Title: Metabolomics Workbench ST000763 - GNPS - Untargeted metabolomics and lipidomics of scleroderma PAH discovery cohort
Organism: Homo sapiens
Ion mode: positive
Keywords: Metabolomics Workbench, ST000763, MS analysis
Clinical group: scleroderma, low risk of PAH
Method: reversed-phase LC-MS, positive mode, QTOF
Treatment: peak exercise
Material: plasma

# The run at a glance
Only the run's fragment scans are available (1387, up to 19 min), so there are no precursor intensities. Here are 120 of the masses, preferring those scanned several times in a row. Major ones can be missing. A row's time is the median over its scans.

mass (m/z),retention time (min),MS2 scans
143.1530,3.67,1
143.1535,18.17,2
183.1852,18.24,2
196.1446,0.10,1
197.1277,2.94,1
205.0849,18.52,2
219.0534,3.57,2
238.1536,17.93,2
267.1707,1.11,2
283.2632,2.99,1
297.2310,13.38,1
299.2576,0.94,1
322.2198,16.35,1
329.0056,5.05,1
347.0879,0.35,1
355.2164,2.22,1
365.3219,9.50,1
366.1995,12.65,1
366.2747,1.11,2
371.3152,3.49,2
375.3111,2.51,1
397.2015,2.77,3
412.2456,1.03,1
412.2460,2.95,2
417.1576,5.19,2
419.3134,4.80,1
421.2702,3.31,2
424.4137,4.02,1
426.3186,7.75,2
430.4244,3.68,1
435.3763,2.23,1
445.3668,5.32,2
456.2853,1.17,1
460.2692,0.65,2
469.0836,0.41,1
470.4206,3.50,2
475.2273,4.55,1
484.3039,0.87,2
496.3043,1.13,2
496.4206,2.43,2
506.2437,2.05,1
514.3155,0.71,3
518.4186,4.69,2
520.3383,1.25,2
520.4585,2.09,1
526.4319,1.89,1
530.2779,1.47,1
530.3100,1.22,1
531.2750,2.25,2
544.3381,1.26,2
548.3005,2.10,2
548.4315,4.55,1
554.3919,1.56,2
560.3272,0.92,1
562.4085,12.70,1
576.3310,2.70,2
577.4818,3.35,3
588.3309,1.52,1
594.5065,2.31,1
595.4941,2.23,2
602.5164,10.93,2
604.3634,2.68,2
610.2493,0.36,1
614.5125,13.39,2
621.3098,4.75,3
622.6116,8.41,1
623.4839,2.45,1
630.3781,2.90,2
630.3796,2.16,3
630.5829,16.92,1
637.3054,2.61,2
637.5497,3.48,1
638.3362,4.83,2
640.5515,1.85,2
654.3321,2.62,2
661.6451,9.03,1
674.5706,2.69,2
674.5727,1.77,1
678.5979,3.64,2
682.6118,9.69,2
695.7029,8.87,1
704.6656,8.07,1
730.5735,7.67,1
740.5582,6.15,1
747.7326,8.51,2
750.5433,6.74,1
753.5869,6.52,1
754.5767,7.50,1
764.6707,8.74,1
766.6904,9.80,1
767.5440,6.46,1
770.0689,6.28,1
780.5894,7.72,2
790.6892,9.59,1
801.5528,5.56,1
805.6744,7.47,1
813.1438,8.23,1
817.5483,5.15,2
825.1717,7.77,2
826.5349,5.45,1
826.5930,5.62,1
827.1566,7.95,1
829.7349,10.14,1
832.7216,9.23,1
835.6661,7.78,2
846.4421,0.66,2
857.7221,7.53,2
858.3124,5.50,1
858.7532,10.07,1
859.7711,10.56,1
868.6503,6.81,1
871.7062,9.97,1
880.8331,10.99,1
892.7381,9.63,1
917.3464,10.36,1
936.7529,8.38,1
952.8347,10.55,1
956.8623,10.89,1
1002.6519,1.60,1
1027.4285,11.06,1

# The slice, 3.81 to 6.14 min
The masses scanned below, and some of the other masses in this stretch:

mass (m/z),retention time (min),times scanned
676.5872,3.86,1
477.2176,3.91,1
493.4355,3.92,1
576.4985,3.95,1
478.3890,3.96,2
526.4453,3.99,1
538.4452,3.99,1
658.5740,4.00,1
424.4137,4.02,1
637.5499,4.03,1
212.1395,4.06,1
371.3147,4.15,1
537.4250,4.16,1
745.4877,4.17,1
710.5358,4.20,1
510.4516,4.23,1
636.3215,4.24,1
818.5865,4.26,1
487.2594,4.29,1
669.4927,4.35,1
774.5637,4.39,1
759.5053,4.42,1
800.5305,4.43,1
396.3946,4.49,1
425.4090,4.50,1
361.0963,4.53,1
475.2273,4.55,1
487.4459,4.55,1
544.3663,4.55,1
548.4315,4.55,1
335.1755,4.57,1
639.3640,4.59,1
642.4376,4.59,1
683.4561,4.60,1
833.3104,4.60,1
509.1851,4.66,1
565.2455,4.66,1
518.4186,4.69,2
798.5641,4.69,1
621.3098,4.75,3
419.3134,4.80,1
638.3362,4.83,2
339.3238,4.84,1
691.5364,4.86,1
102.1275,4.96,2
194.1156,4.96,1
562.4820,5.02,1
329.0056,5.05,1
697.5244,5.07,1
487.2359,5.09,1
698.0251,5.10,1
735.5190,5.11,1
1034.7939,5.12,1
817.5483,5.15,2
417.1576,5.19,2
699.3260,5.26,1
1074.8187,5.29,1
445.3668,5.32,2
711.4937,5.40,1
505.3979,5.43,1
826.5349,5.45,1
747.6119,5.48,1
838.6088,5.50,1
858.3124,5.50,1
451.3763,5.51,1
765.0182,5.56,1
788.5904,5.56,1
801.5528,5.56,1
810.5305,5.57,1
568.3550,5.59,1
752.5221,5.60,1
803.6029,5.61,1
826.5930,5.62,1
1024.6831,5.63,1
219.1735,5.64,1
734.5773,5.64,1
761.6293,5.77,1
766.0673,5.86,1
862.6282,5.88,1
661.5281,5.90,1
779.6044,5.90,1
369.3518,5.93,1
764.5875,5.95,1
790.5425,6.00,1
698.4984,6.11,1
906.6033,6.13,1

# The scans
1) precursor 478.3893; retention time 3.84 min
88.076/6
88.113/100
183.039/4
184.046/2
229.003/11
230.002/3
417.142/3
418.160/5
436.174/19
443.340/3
Best ion formula, uncertain: C29H52NO4+. This scan alone may not settle the call.

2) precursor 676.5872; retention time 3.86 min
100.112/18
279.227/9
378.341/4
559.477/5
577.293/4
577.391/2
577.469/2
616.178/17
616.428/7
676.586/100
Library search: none. No confident formula. By mass alone: 100.112 C6H14N+.

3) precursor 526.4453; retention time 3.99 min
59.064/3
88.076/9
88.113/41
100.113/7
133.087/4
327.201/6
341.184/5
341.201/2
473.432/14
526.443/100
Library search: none. No confident formula. By mass alone: 100.113 C6H14N+, 88.113 C5H14N+, 88.076 C4H10NO+.

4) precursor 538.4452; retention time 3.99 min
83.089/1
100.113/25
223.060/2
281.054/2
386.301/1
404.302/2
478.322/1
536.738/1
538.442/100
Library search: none. Candidate ion formulas, none certain: C32H60NO5+, score 0.35. By mass alone: 100.113 C6H14N+.

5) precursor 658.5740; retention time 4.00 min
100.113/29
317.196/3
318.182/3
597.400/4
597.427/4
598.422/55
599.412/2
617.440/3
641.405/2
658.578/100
Best ion formula, uncertain: C42H76NO4+. This scan alone may not settle the call.

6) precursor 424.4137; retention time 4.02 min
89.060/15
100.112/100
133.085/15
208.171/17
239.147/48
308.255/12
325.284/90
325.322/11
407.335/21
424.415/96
Best ion formula, uncertain: C27H54NO2+.

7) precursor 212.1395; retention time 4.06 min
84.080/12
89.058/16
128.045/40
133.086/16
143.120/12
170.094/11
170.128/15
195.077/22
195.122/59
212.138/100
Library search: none. No confident formula. Neutral losses: C2H2O to 170.128. By mass alone: 84.080 C5H10N+. Often a marker: 84.080 (lysine or pipecolate immonium); isomers are possible.

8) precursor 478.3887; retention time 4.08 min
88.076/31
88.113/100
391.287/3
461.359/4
Best ion formula, uncertain: C29H52NO4+.
Peak assignments:
  m/z 88.076 C4H10NO+
  m/z 88.113 C5H14N+

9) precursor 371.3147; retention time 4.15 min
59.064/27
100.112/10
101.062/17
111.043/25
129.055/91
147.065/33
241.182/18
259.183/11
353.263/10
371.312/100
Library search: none. No confident formula. By mass alone: 100.112 C6H14N+.

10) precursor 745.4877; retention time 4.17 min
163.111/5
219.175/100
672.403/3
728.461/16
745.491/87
Tentatively CC(C)(C)c1cc(Cn2c(=O)n(Cc3cc(C(C)(C)C)c(O)c(C(C)(C)C)c3)c(=O)n(Cc3cc(C(C)(C)C)c(O)c(C(C)(C)C)c3)c2=O)ccc1O (C44H61N3O6, [M+NH4]+). Class: Benzene and substituted derivatives.
Peak assignments:
  m/z 163.111 C11H15O+
  m/z 219.175 C15H23O+
  m/z 728.461 C44H62N3O6+ loss of NH3
  m/z 745.491 C44H65N4O6+ (precursor)
Structure candidates for C44H61N3O6 [M+NH4]+, most likely first:
  CC(C)(C)c1cc(Cn2c(=O)n(Cc3cc(C(C)(C)C)c(O)c(C(C)(C)C)c3)c(=O)n(Cc3cc(C(C)(C)C)c(O)c(C(C)(C)C)c3)c2=O)ccc1O (0.67)
  other (0.33)

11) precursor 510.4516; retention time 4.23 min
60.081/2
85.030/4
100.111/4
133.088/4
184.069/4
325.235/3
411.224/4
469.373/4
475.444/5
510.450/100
Best ion formula, uncertain: C31H60NO4+. This spectrum alone may not be enough to confirm it.

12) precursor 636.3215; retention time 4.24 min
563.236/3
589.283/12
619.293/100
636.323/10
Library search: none. Candidate ion formulas, none certain: C42H42N3O3+, score 0.10. Neutral losses: NH3 to 619.293.

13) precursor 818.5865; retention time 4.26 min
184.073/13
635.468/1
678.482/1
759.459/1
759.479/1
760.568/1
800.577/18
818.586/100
Best ion formula, uncertain: C44H85NO10P+. This scan alone may not settle the call.
Peak assignments:
  m/z 184.073 C5H15NO4P+
  m/z 635.468 C34H68O8P+ loss of C10H17NO2
  m/z 800.577 C44H83NO9P+ loss of H2O
  m/z 818.586 C44H85NO10P+ (precursor)

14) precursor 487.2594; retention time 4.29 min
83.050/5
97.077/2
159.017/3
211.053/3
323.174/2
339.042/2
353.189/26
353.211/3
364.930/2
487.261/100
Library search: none. No confident formula. By mass alone: 97.077 C5H9N2+, 83.050 C5H7O+.

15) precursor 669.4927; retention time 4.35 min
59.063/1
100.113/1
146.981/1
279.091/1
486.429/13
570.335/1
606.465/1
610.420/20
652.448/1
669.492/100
Likely formula C35H71N2O6P ([M+Na]+, ion C35H71N2NaO6P+). Class: Sphingolipids.
Peak assignments:
  m/z 610.420 C32H62NNaO6P+ loss of C3H9N
  m/z 669.492 C35H71N2NaO6P+ (precursor)

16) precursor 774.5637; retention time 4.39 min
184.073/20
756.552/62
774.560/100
Likely the lipid PC 34:2;O (C42H80NO9P, [M+H]+).
Peak assignments:
  m/z 184.073 C5H15NO4P+
  m/z 756.552 C42H79NO8P+ loss of H2O
  m/z 774.560 C42H81NO9P+ (precursor)

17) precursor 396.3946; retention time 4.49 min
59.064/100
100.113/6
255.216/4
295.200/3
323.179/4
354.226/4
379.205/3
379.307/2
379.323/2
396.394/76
Best ion formula, uncertain: C24H50N3O+. Another ion of the same compound would help confirm this.

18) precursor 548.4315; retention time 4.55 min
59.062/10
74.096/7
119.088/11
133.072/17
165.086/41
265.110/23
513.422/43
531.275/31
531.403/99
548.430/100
Best ion formula, uncertain: C33H58NO5+.
Peak assignments:
  m/z 513.422 C33H55NO3+•
  m/z 531.403 C33H55O5+ loss of NH3
  m/z 548.430 C33H58NO5+ (precursor)

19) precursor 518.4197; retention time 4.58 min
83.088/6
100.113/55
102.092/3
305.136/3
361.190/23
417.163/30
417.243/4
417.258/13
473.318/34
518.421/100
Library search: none. No confident formula. By mass alone: 102.092 C5H12NO+, 100.113 C6H14N+.

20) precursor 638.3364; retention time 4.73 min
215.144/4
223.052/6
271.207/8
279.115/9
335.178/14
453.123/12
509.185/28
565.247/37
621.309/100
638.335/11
Best ion formula, uncertain: C33H54NO7P2+.
Peak assignments:
  m/z 223.052 C11H12O3P+
  m/z 271.207 C19H27O+
  m/z 453.123 C21H27O7P2+ loss of C12H27N
  m/z 509.185 C25H35O7P2+ loss of C8H19N
  m/z 565.247 C29H43O7P2+ loss of C4H11N
  m/z 621.309 C33H51O7P2+ loss of NH3
  m/z 638.335 C33H54NO7P2+ (precursor)
Structure candidates for C33H50O7P2 [M+NH4]+, most likely first:
  CC(C)(C)c1ccc(OP2OCC3(CO2)COP(=O)(Oc2ccc(C(C)(C)C)cc2C(C)(C)C)OC3)c(C(C)(C)C)c1 (0.39)
  other (0.61)

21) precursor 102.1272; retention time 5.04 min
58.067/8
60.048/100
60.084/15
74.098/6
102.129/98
Best ion formula, uncertain: C6H16N+.

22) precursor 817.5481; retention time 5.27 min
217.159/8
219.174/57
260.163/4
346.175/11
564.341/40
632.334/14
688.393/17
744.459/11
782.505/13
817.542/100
Likely formula C48H69N3O7 ([M+NH4]+, ion C48H73N4O7+).
Peak assignments:
  m/z 217.159 C15H21O+
  m/z 219.174 C15H23O+
  m/z 346.175 C18H24N3O4+
  m/z 564.341 C33H46N3O5+
  m/z 632.334 C36H46N3O7+ loss of C12H27N
  m/z 688.393 C40H54N3O7+ loss of C8H19N
  m/z 744.459 C44H62N3O7+ loss of C4H11N
  m/z 817.542 C48H73N4O7+ (precursor)
Structure candidates for C48H69N3O7 [M+NH4]+, most likely first:
  CC(C)(C)c1cc(Cn2c(=O)n(Cc3cc(C(C)(C)C)c(O)c(C(C)(C)C)c3)c(=O)n(C(O)c3cc(C(C)(C)C)c(O)c(C(C)(C)C)c3)c2=O)cc(C(C)(C)C)c1O (in silico) (0.12)
  CC(C)(C)c1cc(Cn2c(=O)n(Cc3cc(C(C)(C)C)c(O)c(C(C)(C)C)c3)c(=O)n(Cc3cc(C(C)(C)C)c(O)c(C(C)(C)CO)c3)c2=O)cc(C(C)(C)C)c1O (in silico) (0.04)
  other (0.84)

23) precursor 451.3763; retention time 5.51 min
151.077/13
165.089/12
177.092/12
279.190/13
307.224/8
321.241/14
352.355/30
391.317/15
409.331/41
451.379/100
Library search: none. No confident formula. Neutral losses: C3H6 to 409.331.

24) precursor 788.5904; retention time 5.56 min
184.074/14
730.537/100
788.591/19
Best ion formula, uncertain: C42H83N3O8P+.
Peak assignments:
  m/z 184.074 C5H15NO4P+
  m/z 730.537 C40H77NO8P+ loss of C2H6N2
  m/z 788.591 C42H83N3O8P+ (precursor)
Structure candidates for C42H82N3O8P [M+H]+, most likely first:
  CCCCCCCCCCCCCCCC(=O)OCC(COP(=O)([O-])OCC[N+](C)(C)C)OC(=O)CCCCCCCCCCCCC1(CCCC)N=N1 (0.14)
  CCCCCCCCCCCCCCCCCC(=O)OCC(COP(=O)([O-])OCC[N+](C)(C)C)OC(=O)CCCCCCCCCCC1(CCCC)N=N1 (0.05)
  CCCCCCCCCCCCCCCCCC(=O)OCC(COP(=O)([O-])OCC[N+](C)(C)C)OC(=O)CCCCC1(CCCCCCCCCC)N=N1 (0.03)
  other (0.78)

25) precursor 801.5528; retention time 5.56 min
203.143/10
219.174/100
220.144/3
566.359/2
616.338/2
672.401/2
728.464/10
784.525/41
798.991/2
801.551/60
Tentatively Irganox 3114, CC(C)(C)c1cc(Cn2c(=O)n(Cc3cc(C(C)(C)C)c(O)c(C(C)(C)C)c3)c(=O)n(Cc3cc(C(C)(C)C)c(O)c(C(C)(C)C)c3)c2=O)cc(C(C)(C)C)c1O (C48H69N3O6, [M+NH4]+). Class: Benzene and substituted derivatives.
Peak assignments:
  m/z 203.143 C14H19O+
  m/z 219.174 C15H23O+
  m/z 728.464 C44H62N3O6+ loss of C4H11N
  m/z 784.525 C48H70N3O6+ loss of NH3
  m/z 801.551 C48H73N4O6+ (precursor)
Structure candidates for C48H69N3O6 [M+NH4]+, most likely first:
  Irganox 3114, CC(C)(C)c1cc(Cn2c(=O)n(Cc3cc(C(C)(C)C)c(O)c(C(C)(C)C)c3)c(=O)n(Cc3cc(C(C)(C)C)c(O)c(C(C)(C)C)c3)c2=O)cc(C(C)(C)C)c1O (0.66)
  other (0.34)

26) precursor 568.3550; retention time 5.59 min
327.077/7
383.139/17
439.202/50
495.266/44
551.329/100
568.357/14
Likely formula C34H47O4P ([M+NH4]+, ion C34H51NO4P+).
Peak assignments:
  m/z 327.077 C18H16O4P+
  m/z 383.139 C22H24O4P+ loss of C12H27N
  m/z 439.202 C26H32O4P+ loss of C8H19N
  m/z 495.266 C30H40O4P+ loss of C4H11N
  m/z 551.329 C34H48O4P+ loss of NH3
  m/z 568.357 C34H51NO4P+ (precursor)
Structure candidates for C34H47O4P [M+NH4]+, most likely first:
  bis(2,4-ditert-butylphenyl) phenyl phosphate, CC(C)(C)c1ccc(OP(=O)(Oc2ccccc2)Oc2ccc(C(C)(C)C)cc2C(C)(C)C)c(C(C)(C)C)c1 (0.22)
  CC(C)(C)c1ccc(OP(=O)(Oc2ccc(C(C)(C)C)cc2)Oc2ccc(C(C)(C)C)cc2C(C)(C)C)cc1 (in silico) (0.12)
  other (0.66)

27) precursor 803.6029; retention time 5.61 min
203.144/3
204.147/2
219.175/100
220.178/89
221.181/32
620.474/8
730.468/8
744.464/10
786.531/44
Likely the lipid SM 42:7;O2 (C47H83N2O6P, [M+H]+). Another ion of the same compound would help confirm this.
Peak assignments:
  m/z 219.175 C15H23O+

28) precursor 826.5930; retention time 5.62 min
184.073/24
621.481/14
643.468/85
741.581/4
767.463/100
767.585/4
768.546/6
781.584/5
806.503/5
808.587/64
Best ion formula, uncertain: C47H83N2NaO6P+. What was isolated is the M+1 isotope of that ion.

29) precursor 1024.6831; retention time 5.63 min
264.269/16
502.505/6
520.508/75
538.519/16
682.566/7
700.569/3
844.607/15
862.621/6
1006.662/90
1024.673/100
Likely formula C52H97NO18 ([M+H]+, ion C52H98NO18+). Class: Sphingolipids.
Peak assignments:
  m/z 264.269 C18H34N+
  m/z 682.566 C40H76NO7+
  m/z 862.621 C46H88NO13+ loss of C6H10O5
  m/z 1006.662 C52H96NO17+ loss of H2O
  m/z 1024.673 C52H98NO18+ (precursor)
Structure candidates for C52H97NO18 [M+H]+, most likely first:
  CCCCCCCCCCCCCC=CC(O)C(COC1OC(CO)C(OC2OC(CO)C(OC3OC(CO)C(O)C(O)C3O)C(O)C2O)C(O)C1O)NC(=O)CCCCCCCCCCCCCCC (0.27)
  iGb3Cer d18:1/16:0, CCCCCCCCCCCCCC=CC(O)C(COC1OC(CO)C(OC2OC(CO)C(O)C(OC3OC(CO)C(O)C(O)C3O)C2O)C(O)C1O)NC(=O)CCCCCCCCCCCCCCC (0.07)
  CCCCCCCCCCCCCC=CC(O)C(COC1OC(COC2OC(COC3OC(CO)C(O)C(O)C3O)C(O)C(O)C2O)C(O)C(O)C1O)NC(=O)CCCCCCCCCCCCCCC (0.04)
  other (0.62)

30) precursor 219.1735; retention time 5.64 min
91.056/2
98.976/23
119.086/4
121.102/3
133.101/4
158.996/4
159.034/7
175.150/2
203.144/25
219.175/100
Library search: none. No confident formula. By mass alone: 133.101 C10H13+, 121.102 C9H13+, 119.086 C9H11+.

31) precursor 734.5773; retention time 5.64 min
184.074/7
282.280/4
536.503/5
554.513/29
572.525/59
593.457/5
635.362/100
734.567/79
The ion is C40H80NO10+.

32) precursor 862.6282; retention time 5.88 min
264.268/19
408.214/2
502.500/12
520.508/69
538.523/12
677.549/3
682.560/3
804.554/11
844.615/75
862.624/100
A weak lead: Hex2Cer 34:1;O2, C46H87NO13, [M+H]+.
Peak assignments:
  m/z 264.268 C18H34N+
  m/z 502.500 C34H64NO+
  m/z 520.508 C34H66NO2+
  m/z 538.523 C34H68NO3+
  m/z 682.560 C40H76NO7+ loss of C6H12O6
  m/z 844.615 C46H86NO12+ loss of H2O
  m/z 862.624 C46H88NO13+ (precursor)

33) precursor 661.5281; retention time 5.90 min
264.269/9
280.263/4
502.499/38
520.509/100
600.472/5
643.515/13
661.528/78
Likely the lipid PE-Cer 34:1;O2 (C36H73N2O6P, [M+H]+).
Peak assignments:
  m/z 264.269 C18H34N+
  m/z 280.263 C18H34NO+
  m/z 502.499 C34H64NO+
  m/z 520.509 C34H66NO2+ loss of C2H8NO4P
  m/z 600.472 C34H67NO5P+ loss of C2H7NO
  m/z 643.515 C36H72N2O5P+ loss of H2O
  m/z 661.528 C36H74N2O6P+ (precursor)

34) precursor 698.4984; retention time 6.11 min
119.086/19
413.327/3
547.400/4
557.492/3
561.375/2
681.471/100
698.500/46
Best ion formula, uncertain: C42H68NO7+.
Peak assignments:
  m/z 119.086 C9H11+
  m/z 681.471 C42H65O7+ loss of NH3
  m/z 698.500 C42H68NO7+ (precursor)
Structure candidates for C42H64O7 [M+NH4]+, most likely first:
  CCCCCCCCCCCCCCCCCC(=O)OCC(O)C1OC(c2ccc(C)c(C)c2)OC2COC(c3ccc(C)c(C)c3)OC21 (0.14)
  other (0.86)

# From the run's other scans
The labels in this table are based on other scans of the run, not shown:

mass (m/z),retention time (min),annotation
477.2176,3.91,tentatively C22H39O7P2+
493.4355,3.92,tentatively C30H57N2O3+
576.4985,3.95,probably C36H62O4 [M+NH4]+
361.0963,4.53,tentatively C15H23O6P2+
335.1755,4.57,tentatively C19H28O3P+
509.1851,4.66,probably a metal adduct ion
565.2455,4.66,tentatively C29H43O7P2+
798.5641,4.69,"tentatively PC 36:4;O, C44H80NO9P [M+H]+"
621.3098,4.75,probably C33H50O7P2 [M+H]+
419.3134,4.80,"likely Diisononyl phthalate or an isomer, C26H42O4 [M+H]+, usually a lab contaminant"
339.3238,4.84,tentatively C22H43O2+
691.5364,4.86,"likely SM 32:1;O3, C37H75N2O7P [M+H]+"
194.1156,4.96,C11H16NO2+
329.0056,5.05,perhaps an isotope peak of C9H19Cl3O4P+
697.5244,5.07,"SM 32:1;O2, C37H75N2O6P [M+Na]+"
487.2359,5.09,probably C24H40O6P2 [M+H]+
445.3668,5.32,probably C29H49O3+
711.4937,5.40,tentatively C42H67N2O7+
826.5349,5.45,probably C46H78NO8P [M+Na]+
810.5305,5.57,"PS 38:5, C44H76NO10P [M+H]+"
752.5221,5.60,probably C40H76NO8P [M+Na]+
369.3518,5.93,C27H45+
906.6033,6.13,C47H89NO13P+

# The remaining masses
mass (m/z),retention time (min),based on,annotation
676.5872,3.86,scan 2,unlabelled
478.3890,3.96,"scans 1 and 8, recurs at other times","tentatively C29H52NO4+ (perhaps background, or a peak's tail)"
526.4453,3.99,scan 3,unlabelled
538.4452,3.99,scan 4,unlabelled
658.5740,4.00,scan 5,tentatively C42H76NO4+
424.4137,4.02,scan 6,tentatively C27H54NO2+
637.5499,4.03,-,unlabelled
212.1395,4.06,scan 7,unlabelled
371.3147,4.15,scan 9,unlabelled
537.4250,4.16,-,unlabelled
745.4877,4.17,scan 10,"tentatively CC(C)(C)c1cc(Cn2c(=O)n(Cc3cc(C(C)(C)C)c(O)c(C(C)(C)C)c3)c(=O)n(Cc3cc(C(C)(C)C)c(O)c(C(C)(C)C)c3)c2=O)ccc1O, C44H61N3O6 [M+NH4]+, usually a lab contaminant"
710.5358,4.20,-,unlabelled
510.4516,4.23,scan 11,tentatively C31H60NO4+
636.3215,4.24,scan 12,unlabelled
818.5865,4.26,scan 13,tentatively C44H85NO10P+
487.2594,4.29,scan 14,unlabelled
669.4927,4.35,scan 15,probably C35H71N2O6P [M+Na]+
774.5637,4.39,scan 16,"likely PC 34:2;O, C42H80NO9P [M+H]+"
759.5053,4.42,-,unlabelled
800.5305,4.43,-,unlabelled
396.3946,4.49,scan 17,tentatively C24H50N3O+
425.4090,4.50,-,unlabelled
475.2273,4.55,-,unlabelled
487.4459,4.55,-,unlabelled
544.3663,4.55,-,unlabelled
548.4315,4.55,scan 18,tentatively C33H58NO5+
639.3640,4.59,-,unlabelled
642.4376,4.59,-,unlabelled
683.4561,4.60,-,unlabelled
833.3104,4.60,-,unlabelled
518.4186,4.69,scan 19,unlabelled
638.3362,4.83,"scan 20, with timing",probably [M+NH4]+ of the molecule that gives 621.3098 (C33H50O7P2)
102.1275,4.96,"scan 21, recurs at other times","tentatively C6H16N+ (perhaps background, or a peak's tail)"
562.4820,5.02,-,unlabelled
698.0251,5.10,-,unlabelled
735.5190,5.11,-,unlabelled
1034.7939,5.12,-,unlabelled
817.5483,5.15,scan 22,probably C48H69N3O7 [M+NH4]+
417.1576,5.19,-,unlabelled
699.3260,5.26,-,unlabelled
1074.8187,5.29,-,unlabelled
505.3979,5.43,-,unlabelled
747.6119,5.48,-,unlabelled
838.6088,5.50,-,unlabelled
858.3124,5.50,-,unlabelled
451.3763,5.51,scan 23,unlabelled
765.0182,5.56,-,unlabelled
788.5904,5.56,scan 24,tentatively C42H83N3O8P+
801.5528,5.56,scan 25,"tentatively Irganox 3114, C48H69N3O6 [M+NH4]+, usually a lab contaminant"
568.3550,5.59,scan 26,probably C34H47O4P [M+NH4]+
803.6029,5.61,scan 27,"likely SM 42:7;O2, C47H83N2O6P [M+H]+"
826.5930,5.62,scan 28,perhaps an isotope peak of C47H83N2NaO6P+
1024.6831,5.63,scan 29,probably C52H97NO18 [M+H]+
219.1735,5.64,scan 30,unlabelled
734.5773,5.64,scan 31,probably C40H80NO10+
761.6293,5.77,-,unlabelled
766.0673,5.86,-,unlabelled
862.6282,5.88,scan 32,"tentatively Hex2Cer 34:1;O2, C46H87NO13 [M+H]+"
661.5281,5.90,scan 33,"likely PE-Cer 34:1;O2, C36H73N2O6P [M+H]+"
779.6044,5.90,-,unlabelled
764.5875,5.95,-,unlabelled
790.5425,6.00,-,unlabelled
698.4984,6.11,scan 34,tentatively C42H68NO7+

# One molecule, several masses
- At 4.75 min, 2 masses probably come from one molecule, C33H50O7P2: 621.3098 [M+H]+ and 638.3362 [M+NH4]+.